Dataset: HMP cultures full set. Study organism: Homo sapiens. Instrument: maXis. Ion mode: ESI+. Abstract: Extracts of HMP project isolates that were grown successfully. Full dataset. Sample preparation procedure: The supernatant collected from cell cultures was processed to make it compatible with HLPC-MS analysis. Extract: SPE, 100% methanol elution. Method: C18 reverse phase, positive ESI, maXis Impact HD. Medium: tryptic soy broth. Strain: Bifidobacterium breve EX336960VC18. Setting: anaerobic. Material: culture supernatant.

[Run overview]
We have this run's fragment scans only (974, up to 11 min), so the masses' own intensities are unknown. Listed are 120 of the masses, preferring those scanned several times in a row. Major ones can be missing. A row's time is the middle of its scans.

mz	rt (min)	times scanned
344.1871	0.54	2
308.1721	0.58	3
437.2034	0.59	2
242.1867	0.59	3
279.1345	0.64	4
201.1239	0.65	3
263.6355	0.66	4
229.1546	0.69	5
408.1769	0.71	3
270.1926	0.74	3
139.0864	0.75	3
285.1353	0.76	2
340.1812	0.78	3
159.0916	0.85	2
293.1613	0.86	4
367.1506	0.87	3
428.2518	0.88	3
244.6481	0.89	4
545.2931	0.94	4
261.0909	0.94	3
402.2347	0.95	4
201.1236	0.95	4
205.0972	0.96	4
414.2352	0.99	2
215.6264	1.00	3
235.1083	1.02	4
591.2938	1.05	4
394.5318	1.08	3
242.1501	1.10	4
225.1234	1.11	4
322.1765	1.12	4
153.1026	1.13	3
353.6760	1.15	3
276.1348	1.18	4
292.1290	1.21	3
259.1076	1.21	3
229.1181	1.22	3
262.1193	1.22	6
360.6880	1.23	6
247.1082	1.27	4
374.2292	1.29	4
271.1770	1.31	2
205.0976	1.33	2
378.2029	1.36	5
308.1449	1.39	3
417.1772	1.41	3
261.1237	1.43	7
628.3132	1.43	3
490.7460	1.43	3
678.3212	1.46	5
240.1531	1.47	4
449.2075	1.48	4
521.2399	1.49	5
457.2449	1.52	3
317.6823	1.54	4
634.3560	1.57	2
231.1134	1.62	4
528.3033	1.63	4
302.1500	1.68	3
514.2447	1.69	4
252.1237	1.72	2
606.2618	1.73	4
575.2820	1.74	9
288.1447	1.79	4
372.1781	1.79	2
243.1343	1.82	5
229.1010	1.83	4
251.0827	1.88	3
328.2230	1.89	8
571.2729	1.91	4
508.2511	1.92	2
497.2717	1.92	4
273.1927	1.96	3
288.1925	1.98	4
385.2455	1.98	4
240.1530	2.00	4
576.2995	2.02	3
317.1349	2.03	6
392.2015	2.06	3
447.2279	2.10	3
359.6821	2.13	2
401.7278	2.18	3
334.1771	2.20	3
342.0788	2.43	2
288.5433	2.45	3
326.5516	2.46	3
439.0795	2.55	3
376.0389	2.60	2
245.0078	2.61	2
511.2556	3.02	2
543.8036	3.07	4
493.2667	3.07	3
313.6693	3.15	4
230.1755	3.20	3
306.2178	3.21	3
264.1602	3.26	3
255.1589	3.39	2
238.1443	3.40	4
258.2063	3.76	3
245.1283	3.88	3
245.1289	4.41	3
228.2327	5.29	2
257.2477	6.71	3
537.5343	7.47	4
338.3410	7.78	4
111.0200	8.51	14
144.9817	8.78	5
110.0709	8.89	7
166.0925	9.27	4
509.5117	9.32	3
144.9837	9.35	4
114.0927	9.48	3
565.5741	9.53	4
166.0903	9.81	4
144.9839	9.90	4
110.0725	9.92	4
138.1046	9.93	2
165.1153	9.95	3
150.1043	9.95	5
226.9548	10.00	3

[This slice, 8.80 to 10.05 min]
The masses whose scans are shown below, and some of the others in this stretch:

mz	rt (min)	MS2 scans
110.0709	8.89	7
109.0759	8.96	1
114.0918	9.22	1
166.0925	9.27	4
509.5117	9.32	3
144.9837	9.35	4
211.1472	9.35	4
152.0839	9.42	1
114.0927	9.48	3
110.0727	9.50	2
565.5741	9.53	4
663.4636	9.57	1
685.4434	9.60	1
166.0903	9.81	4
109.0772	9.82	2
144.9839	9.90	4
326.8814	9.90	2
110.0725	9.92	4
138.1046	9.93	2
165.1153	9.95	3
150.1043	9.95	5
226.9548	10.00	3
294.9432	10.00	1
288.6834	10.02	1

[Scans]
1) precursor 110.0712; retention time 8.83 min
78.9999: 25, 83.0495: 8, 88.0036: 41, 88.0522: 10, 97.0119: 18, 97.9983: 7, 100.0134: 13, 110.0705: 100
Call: The ion is C5H8N3+. This scan alone may not settle the call.

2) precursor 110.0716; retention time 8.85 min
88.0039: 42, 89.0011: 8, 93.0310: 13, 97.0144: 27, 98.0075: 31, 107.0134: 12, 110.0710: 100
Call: The ion is C5H8N3+. This scan alone may not settle the call.

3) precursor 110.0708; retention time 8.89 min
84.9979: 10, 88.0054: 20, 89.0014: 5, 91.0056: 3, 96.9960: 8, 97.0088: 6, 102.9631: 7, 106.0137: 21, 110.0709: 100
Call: The ion is C5H8N3+. This scan alone may not settle the call.

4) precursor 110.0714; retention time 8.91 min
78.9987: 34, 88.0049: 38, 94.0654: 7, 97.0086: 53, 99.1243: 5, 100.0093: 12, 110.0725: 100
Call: Ion C5H8N3+, likely [M+H]+ of C5H7N3; structure open.

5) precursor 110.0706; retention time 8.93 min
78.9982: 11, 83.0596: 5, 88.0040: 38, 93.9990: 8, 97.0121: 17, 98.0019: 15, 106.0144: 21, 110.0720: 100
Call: The ion is C5H8N3+. This scan alone may not settle the call.

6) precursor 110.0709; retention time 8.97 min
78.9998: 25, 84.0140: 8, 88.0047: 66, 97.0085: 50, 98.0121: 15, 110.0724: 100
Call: Ion C5H8N3+, likely [M+H]+ of C5H7N3; structure open. Some main peaks are unassigned, so the spectrum may be mixed.

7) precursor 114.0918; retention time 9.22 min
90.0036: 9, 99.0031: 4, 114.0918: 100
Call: The ion is C6H12NO+. This scan alone may not settle the call.

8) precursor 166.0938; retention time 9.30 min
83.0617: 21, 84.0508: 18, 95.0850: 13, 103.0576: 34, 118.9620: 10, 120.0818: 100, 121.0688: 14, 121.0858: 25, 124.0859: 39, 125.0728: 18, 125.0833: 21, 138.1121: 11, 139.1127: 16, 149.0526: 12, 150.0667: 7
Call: Formula: undetermined. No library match.

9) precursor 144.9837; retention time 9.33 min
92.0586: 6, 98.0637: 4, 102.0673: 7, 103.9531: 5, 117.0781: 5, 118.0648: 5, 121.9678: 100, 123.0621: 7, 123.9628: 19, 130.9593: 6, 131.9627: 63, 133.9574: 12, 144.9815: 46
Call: Best ion formula, uncertain: C5H2N2NaS+. This scan alone may not settle the call. Some main peaks are unassigned, so the spectrum may be mixed.

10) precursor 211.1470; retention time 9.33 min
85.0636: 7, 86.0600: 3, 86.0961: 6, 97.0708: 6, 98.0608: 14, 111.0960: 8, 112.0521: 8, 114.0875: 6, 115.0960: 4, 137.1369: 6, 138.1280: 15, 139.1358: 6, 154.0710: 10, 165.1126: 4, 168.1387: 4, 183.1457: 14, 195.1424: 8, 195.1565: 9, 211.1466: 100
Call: Formula: undetermined. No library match.

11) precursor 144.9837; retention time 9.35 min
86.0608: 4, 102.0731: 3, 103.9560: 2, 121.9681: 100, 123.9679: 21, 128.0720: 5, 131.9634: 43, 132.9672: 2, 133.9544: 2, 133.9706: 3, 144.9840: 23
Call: Best ion formula, uncertain: C5H2N2NaS+. This scan alone may not settle the call. Some main peaks are unassigned, so the spectrum may be mixed.

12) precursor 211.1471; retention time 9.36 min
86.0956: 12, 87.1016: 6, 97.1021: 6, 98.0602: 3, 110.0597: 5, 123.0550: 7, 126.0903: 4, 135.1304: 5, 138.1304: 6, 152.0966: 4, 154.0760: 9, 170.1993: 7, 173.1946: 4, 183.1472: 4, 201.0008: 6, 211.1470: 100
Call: Fragments with one fitting formula: 97.1021 C7H13+. Formula: undetermined. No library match.

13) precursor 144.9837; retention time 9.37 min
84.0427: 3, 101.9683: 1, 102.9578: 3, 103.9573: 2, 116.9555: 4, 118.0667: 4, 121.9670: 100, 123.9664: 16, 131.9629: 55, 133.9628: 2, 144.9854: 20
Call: Best ion formula, uncertain: C5H2N2NaS+. This scan alone may not settle the call. Some main peaks are unassigned, so the spectrum may be mixed.

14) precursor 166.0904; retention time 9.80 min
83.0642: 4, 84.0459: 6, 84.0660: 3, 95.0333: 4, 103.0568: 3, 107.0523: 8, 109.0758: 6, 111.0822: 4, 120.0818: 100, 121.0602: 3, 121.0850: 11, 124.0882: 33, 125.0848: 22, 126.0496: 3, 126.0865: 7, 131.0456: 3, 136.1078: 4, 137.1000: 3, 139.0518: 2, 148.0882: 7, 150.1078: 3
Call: Best ion formula, uncertain: C6H16NO2S+. This scan alone may not settle the call.

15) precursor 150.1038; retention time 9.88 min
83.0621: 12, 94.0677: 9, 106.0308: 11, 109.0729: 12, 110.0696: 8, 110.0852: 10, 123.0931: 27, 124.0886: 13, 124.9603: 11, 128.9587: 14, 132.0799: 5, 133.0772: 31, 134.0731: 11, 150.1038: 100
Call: Best ion formula, uncertain: C8H12N3+. This scan alone may not settle the call.

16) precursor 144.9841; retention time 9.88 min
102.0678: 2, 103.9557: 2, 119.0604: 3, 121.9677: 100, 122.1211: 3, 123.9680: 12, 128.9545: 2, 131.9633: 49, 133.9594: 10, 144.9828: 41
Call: Best ion formula, uncertain: C5H2N2NaS+. This scan alone may not settle the call. Some main peaks are unassigned, so the spectrum may be mixed.

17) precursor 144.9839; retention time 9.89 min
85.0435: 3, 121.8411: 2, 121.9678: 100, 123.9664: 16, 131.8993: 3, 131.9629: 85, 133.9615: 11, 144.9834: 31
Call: Best ion formula, uncertain: C5H2N2NaS+. This scan alone may not settle the call. Some main peaks are unassigned, so the spectrum may be mixed.

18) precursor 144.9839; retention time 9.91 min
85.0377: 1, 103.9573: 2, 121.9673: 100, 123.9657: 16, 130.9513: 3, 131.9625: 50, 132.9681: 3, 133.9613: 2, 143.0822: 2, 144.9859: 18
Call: Best ion formula, uncertain: C5H2N2NaS+. This scan alone may not settle the call. Some main peaks are unassigned, so the spectrum may be mixed.

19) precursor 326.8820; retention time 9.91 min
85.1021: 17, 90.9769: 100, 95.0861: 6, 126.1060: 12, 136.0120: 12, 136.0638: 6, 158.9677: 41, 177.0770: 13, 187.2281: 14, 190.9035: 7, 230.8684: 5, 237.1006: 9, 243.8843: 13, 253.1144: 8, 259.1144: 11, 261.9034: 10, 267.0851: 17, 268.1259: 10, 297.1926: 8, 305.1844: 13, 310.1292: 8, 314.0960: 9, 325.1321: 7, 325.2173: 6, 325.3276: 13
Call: Fragments with one fitting formula: 95.0861 C7H11+, 85.1021 C6H13+. Formula: undetermined. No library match.

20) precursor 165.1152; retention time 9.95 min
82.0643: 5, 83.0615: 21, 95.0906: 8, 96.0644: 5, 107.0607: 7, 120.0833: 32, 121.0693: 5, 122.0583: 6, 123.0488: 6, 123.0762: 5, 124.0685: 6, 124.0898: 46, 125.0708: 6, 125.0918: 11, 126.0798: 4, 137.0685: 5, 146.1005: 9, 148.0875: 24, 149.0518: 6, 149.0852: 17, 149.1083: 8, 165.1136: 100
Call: Neutral losses: NH3 to 148.0875. Fragments with one fitting formula: 83.0615 C4H7N2+. Formula: undetermined. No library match.

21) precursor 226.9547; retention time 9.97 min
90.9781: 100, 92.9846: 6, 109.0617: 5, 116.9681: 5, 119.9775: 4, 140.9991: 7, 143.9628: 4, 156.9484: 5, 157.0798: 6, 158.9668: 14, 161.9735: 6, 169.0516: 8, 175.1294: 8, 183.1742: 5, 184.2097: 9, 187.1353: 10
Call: Probably not a sample metabolite as such: salt cluster ion, C3HO4F3Na3+.

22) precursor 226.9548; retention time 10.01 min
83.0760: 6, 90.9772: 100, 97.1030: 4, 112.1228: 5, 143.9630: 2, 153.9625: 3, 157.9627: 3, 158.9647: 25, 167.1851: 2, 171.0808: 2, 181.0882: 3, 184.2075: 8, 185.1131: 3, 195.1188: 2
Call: Likely inorganic or metal-containing ion. This scan alone may not settle the call.

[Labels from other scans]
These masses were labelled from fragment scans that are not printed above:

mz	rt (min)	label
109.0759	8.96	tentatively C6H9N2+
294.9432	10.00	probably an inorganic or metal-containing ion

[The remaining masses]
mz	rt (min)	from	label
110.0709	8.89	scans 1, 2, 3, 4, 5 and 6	probably C5H7N3 [M+H]+
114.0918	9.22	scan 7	probably C6H12NO+
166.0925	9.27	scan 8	no label
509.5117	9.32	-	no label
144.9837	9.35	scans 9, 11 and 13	tentatively C5H2N2NaS+ (the spectrum may be mixed)
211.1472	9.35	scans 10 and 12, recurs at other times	no label (perhaps background, or a peak's tail)
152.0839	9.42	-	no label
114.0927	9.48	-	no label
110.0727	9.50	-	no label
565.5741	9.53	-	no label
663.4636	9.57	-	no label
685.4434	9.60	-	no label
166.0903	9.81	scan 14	tentatively C6H16NO2S+
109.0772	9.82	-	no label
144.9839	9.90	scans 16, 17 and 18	tentatively C5H2N2NaS+ (the spectrum may be mixed)
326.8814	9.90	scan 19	no label
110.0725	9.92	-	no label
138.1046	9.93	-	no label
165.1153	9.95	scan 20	no label
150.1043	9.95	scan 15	tentatively C8H12N3+
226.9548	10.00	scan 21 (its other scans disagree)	probably a salt cluster ion
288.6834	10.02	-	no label